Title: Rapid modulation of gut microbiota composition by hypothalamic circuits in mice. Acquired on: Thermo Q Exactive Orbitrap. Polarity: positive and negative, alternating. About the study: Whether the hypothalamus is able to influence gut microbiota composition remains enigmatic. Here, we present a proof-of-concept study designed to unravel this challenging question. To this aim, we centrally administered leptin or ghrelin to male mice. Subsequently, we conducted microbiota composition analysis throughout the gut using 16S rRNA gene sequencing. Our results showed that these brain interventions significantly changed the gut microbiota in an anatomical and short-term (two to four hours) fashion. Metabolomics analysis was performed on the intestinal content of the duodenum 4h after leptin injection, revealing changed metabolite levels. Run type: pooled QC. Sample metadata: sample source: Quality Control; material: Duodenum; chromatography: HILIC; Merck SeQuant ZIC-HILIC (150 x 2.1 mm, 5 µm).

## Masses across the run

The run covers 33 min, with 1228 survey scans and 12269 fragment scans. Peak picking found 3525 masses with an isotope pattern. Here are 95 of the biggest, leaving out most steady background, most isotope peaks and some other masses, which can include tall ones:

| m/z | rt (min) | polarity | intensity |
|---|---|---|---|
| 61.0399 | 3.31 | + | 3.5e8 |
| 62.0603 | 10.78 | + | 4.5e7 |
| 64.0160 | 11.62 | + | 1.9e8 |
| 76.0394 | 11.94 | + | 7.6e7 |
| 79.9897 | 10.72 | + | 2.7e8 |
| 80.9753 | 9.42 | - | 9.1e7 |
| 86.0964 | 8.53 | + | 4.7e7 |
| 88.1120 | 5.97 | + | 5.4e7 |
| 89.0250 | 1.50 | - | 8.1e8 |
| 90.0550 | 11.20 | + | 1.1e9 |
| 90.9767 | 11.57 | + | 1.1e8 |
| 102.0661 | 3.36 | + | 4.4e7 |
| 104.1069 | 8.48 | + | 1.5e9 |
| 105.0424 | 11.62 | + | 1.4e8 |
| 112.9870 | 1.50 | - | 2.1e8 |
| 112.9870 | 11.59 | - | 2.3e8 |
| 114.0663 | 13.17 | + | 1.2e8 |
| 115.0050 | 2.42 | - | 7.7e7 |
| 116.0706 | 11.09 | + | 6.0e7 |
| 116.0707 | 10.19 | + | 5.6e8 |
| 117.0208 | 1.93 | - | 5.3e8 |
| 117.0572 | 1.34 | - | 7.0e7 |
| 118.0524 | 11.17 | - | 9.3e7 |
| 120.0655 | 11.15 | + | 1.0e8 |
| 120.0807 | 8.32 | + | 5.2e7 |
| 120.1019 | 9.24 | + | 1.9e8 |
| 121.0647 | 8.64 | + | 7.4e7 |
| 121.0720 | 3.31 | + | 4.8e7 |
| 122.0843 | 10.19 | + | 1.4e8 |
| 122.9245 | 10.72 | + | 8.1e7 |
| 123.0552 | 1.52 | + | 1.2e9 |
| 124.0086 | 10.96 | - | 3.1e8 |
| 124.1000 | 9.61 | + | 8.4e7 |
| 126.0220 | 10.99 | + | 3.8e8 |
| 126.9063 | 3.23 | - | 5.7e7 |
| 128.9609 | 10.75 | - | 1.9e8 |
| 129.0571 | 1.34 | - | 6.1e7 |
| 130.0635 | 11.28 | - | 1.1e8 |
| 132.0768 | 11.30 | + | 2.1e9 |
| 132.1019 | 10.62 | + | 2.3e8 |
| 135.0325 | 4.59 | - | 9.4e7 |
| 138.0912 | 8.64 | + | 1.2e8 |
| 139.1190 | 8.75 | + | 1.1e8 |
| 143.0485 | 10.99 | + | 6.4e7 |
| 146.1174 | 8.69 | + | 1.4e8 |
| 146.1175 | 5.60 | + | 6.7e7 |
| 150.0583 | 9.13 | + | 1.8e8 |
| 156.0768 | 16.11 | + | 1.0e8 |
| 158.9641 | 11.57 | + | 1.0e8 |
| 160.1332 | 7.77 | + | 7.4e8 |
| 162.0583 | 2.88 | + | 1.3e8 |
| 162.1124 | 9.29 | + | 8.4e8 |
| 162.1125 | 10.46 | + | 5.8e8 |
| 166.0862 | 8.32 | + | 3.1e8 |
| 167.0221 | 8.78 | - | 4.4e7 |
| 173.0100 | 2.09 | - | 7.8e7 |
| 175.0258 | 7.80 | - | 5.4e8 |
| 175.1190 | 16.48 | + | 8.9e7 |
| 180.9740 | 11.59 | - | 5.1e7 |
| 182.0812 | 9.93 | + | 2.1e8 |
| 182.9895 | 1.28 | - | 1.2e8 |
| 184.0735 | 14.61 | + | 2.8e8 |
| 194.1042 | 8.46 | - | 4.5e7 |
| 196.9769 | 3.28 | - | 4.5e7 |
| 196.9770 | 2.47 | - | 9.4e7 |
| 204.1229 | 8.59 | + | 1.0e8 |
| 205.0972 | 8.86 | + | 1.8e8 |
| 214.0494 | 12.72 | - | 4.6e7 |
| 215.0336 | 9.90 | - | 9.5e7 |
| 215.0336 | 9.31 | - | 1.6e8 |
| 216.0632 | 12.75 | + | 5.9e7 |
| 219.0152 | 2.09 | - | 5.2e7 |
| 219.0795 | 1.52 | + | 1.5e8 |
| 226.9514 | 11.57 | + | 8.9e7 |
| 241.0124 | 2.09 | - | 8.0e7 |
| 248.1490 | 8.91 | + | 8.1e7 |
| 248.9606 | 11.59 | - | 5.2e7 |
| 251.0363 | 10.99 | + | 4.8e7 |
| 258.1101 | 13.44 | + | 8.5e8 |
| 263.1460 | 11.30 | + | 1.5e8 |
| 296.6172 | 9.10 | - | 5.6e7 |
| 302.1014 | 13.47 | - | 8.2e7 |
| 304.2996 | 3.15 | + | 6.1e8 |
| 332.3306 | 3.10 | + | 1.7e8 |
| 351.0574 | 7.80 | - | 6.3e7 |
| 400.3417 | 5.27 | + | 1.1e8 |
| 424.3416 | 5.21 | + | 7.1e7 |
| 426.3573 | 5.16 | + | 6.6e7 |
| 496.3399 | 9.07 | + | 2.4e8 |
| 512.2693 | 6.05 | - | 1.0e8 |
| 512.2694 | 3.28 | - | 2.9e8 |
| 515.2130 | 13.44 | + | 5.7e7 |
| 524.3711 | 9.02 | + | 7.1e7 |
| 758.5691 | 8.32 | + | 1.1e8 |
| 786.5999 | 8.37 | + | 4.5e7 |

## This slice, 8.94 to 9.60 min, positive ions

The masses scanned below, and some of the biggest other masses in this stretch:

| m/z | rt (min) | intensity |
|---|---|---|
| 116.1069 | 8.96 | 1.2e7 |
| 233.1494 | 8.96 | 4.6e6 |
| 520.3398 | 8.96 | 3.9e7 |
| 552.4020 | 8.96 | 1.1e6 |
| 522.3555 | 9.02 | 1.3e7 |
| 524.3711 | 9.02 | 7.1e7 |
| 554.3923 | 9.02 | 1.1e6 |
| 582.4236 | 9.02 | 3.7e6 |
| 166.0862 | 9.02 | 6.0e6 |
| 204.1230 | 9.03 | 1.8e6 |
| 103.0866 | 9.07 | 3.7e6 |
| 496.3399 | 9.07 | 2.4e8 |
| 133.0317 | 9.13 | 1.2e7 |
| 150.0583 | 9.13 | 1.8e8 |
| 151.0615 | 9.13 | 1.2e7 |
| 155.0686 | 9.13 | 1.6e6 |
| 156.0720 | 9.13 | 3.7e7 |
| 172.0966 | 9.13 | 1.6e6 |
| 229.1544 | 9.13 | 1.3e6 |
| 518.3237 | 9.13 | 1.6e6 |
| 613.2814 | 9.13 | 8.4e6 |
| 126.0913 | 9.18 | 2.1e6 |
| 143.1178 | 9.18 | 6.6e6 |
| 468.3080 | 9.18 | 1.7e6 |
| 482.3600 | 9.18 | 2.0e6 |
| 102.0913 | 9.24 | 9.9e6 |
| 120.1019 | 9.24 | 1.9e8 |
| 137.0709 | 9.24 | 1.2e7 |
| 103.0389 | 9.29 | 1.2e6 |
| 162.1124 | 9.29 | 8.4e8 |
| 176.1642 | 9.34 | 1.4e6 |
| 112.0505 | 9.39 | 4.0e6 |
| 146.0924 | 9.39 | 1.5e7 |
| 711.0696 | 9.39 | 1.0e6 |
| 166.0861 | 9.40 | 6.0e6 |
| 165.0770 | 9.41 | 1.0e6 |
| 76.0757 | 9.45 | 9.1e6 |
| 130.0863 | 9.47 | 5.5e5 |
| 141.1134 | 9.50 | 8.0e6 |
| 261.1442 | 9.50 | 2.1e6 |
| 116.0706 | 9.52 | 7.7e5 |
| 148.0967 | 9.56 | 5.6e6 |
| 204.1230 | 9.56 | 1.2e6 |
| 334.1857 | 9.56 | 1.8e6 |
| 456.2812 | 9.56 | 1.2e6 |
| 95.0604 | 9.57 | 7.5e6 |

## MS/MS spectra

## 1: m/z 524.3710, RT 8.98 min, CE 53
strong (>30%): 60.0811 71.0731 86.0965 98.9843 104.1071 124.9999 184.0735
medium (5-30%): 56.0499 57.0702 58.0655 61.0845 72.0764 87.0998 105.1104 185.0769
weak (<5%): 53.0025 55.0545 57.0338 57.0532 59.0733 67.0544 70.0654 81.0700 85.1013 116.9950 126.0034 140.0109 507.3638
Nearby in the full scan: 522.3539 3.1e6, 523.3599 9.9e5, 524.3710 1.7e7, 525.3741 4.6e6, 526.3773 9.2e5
Level 3: LPC 18:0 | C26H54NO7P | [M+H]+.

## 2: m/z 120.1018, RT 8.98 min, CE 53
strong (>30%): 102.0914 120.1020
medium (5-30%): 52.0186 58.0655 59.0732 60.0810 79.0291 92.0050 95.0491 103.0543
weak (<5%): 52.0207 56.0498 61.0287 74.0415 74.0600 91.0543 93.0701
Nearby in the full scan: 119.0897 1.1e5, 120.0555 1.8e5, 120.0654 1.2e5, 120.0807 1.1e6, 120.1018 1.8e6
Assigned product ions: 102.0914 C5H12NO+, 60.0810 C3H10N+, 58.0655 C3H8N+. Ion formula C5H14NO2+; adduct and structure open.
Possible structures for C5H13NO2 [M+H]+ (probability):
  1-hydroxy-2-(trimethylazaniumyl)ethanolate, C[N+](C)(C)CC([O-])O 47%
  other 53%

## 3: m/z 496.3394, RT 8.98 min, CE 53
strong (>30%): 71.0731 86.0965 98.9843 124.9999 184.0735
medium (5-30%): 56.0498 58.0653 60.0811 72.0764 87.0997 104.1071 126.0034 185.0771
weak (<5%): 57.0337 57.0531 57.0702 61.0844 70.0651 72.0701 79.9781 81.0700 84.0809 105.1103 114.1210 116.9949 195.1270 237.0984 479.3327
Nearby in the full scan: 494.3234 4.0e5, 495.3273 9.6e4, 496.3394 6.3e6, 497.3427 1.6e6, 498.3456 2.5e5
Peaks explained: 184.0735 C5H15NO4P+, 124.9999 C2H6O4P+, 104.1071 C5H14NO+, 98.9843 H4O4P+, 86.0965 C5H12N+, 60.0811 C3H10N+. lysophosphatidylcholine; LPC 16:0; C24H50NO7P; [M+H]+. The spectrum gives chain length, not branching or attachment site.

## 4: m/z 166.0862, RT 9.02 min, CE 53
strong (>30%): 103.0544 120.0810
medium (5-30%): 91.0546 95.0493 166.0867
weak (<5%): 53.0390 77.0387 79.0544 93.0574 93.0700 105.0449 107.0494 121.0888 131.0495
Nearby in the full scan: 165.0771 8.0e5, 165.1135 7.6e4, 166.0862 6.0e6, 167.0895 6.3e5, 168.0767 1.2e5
Putatively Phenylalanine (C9H11NO2, [M+H]+): NC(Cc1ccccc1)C(=O)O Regioisomers cannot be ruled out by MS2.

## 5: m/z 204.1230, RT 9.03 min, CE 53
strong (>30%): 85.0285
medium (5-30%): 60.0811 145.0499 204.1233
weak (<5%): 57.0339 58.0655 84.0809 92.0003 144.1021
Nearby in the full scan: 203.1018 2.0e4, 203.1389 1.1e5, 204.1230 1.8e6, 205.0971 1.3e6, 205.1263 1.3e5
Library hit: Acetylcarnitine; C9H17NO4; [M+H]+; C[N+](C)(C)CC(CC(=O)[O-])OC(C)=O. In shorthand, CAR 2:0. Belongs to Fatty Acyls.

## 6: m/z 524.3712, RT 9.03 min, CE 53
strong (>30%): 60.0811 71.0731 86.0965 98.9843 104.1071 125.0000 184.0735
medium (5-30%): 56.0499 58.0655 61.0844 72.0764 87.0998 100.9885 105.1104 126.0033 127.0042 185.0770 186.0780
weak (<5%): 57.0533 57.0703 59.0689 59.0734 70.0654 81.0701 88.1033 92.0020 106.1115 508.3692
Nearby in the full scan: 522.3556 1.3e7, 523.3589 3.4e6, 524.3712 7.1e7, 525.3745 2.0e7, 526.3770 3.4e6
Assigned ions: 184.0735 C5H15NO4P+, 125.0000 C2H6O4P+, 104.1071 C5H14NO+, 98.9843 H4O4P+, 86.0965 C5H12N+, 60.0811 C3H10N+. LPC 18:0, C26H54NO7P, [M+H]+; lysophosphatidylcholine by its class-specific fragments. Branching and the place of the chain on the backbone are not determined.

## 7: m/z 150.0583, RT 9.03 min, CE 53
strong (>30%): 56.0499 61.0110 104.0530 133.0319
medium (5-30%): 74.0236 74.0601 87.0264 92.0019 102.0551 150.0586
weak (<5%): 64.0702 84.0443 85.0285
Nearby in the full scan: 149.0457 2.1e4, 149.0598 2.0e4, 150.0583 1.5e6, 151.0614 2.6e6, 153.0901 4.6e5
Assigned ions: 133.0319 C5H9O2S+, 104.0530 C4H10NS+, 61.0110 C2H5S+, 56.0499 C3H6N+. Putatively Methionine (C5H11NO2S, [M+H]+): CSCCC(N)C(=O)O A positional isomer or stereoisomer could give the same spectrum.

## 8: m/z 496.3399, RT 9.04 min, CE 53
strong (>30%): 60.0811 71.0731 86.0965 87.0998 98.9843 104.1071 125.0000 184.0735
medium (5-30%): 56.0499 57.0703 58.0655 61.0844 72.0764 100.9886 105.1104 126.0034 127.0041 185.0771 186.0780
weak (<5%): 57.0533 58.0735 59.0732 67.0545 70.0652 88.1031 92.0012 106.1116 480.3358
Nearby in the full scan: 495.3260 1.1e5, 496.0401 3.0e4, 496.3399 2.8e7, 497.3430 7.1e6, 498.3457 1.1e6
[M+H]+ of LPC 16:0, C24H50NO7P (rule-based lipid annotation).

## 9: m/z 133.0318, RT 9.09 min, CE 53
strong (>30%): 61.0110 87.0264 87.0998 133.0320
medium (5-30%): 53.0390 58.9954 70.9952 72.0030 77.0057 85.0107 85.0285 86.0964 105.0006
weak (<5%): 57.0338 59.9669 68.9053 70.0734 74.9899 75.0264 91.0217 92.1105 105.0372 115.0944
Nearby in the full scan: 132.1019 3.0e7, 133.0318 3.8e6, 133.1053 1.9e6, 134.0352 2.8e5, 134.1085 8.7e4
Comes out with scan 7, and together they fit one molecule, C5H11NO2S, as [M+H]+ there and [M+H-NH3]+ here. Going by this scan only: Precursor loses CH2O2 to 87.0264, CH4S to 85.0285. By mass alone: 85.0285 C4H5O2+, 53.0390 C4H5+.

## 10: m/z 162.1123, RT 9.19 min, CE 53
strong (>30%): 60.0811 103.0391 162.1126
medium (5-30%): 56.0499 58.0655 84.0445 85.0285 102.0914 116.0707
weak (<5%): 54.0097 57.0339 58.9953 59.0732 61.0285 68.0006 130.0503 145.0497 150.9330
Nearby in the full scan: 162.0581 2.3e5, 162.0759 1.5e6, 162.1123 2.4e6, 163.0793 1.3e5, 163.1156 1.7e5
Fragments: 103.0391 C4H7O3+, 102.0914 C5H12NO+, 85.0285 C4H5O2+, 84.0445 C4H6NO+, 60.0811 C3H10N+, 58.0655 C3H8N+. Ion formula C7H16NO3+; adduct and structure open. Class: Organonitrogen compounds.

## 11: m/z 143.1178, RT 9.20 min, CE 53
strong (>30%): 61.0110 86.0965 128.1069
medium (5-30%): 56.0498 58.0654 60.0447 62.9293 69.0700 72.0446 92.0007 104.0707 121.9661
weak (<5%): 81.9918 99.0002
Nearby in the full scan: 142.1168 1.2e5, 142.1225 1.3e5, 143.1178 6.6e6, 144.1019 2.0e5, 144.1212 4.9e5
Fragment formulas: 86.0965 C5H12N+, 69.0700 C5H9+, 58.0654 C3H8N+, 56.0498 C3H6N+. Ion formula C7H15N2O+; adduct and structure open.

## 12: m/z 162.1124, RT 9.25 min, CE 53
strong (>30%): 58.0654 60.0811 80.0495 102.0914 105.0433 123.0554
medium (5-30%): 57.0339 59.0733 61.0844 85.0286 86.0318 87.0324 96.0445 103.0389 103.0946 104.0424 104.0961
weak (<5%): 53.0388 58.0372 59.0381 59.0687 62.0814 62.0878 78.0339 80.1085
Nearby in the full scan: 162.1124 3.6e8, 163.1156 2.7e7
Ion formula C7H16NO3+; adduct and structure open.

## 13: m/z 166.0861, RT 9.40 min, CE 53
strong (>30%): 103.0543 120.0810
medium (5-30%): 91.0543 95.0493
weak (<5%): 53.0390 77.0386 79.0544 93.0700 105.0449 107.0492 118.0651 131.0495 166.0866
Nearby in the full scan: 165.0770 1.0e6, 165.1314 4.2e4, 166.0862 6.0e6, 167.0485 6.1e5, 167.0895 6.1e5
Phenylalanine, C9H11NO2, [M+H]+, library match (level 2). SMILES NC(Cc1ccccc1)C(=O)O

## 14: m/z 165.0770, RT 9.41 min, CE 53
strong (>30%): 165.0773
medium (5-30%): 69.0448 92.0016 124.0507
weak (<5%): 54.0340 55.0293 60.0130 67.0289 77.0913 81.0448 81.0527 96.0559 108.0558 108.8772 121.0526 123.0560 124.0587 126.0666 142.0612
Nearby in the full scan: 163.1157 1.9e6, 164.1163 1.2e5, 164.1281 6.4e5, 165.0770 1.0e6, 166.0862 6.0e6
Ion formula C7H9N4O+; adduct and structure open.

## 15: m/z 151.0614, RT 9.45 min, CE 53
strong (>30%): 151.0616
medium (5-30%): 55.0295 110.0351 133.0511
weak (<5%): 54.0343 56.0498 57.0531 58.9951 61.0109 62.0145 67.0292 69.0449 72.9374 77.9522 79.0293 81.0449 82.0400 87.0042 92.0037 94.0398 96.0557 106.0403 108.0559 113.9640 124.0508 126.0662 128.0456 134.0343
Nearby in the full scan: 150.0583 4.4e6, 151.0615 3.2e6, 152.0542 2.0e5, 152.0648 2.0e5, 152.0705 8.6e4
Assigned ions: 133.0511 C6H5N4+, 110.0351 C4H4N3O+, 108.0559 C5H6N3+, 94.0398 C4H4N3+, 82.0400 C3H4N3+, 55.0295 C2H3N2+. Ion formula C6H7N4O+; adduct and structure open. Class: Imidazopyrimidines.

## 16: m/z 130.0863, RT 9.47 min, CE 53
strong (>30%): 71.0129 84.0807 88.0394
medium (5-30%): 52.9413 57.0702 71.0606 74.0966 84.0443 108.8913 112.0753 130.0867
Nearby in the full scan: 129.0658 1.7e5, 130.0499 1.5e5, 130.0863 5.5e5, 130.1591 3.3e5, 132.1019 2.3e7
Assigned product ions: 88.0394 C3H6NO2+, 84.0807 C5H10N+, 71.0129 C3H3O2+. Ion C6H12NO2+, likely [M+H]+ of C6H11NO2; structure open.
Possible structures for C6H11NO2 [M+H]+ (probability):
  CC(C)NC(=O)C=CO (in silico) 9%
  3-propoxyprop-2-enamide, CCCOC=CC(N)=O 3%
  3-hydroxy-N-propylprop-2-enamide, CCCNC(=O)C=CO 3%
  other 85%

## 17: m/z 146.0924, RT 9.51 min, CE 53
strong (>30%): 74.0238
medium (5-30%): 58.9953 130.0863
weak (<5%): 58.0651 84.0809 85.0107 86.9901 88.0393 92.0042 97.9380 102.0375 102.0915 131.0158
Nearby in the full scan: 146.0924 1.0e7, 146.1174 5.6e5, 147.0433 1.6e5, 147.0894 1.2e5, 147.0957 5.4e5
Ion formula C5H12N3O2+; adduct and structure open. Class: Carboxylic acids and derivatives.

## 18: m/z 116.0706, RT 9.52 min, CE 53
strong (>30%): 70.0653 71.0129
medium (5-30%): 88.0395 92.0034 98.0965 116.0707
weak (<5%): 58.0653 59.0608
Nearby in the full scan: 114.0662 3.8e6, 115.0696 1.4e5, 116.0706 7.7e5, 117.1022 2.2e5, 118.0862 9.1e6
Ion C5H10NO2+, likely [M+H]+ of C5H9NO2; structure open.
Possible structures for C5H9NO2 [M+H]+ (probability):
  Proline, O=C(O)C1CCCN1 41%
  other 59%

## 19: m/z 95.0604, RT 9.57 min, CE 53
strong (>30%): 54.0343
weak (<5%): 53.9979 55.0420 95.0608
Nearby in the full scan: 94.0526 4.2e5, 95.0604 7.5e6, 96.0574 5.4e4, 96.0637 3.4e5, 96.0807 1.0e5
Ion formula C5H7N2+; adduct and structure open.

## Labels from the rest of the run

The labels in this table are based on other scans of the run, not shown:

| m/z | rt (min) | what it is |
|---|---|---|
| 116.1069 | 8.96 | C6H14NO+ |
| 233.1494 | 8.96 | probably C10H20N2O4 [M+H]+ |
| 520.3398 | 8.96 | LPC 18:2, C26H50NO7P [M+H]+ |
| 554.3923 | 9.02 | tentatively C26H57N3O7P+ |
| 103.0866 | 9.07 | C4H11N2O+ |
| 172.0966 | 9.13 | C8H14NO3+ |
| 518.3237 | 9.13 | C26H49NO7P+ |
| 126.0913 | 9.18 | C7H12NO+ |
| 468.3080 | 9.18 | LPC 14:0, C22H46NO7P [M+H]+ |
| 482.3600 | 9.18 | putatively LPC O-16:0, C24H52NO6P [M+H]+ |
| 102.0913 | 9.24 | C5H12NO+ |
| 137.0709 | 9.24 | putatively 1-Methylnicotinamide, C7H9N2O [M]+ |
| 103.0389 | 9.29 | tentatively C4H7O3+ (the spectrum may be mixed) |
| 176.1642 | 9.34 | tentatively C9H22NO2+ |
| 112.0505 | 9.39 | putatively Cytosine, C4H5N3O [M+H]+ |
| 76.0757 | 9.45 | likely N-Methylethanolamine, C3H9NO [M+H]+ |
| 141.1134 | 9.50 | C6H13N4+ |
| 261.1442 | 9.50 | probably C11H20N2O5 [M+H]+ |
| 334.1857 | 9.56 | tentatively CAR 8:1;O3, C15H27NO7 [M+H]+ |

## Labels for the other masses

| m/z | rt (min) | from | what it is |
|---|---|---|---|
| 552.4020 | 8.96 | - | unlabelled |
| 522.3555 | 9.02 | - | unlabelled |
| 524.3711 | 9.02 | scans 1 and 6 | LPC 18:0, C26H54NO7P [M+H]+ |
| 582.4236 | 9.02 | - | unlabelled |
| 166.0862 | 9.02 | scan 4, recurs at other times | putatively Phenylalanine, C9H11NO2 [M+H]+ (perhaps background, or a peak's tail) |
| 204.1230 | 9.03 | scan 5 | putatively Acetylcarnitine, C9H17NO4 [M+H]+ |
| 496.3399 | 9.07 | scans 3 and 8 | LPC 16:0, C24H50NO7P [M+H]+ |
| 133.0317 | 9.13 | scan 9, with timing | probably [M+H-NH3]+ of the molecule that gives 150.0583 (putatively Methionine) |
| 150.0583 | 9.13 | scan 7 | putatively Methionine, C5H11NO2S [M+H]+ |
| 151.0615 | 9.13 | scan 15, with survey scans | probably an isotope peak of 150.0583, and not the ion that its scan alone suggests |
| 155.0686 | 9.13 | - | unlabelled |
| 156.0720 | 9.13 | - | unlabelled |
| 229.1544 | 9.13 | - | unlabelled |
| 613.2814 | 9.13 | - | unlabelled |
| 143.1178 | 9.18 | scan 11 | C7H15N2O+ |
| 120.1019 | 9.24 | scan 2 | C5H14NO2+ |
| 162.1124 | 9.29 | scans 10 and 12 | C7H16NO3+ |
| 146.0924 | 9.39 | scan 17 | C5H12N3O2+ |
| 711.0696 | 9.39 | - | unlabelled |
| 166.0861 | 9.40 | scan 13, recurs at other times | putatively Phenylalanine, C9H11NO2 [M+H]+ (perhaps background, or a peak's tail) |
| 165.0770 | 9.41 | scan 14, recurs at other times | C7H9N4O+ (perhaps background, or a peak's tail) |
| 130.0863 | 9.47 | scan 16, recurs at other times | probably C6H11NO2 [M+H]+ (perhaps background, or a peak's tail) |
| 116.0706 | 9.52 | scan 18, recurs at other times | probably C5H9NO2 [M+H]+ (perhaps background, or a peak's tail) |
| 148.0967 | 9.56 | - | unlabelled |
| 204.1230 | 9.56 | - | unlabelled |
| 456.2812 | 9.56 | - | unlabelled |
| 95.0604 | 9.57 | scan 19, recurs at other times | C5H7N2+ (perhaps background, or a peak's tail) |

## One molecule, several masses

- At 9.13 min, 2 masses probably come from one molecule, putatively Methionine (C5H11NO2S): 150.0583 [M+H]+ and 133.0317 [M+H-NH3]+.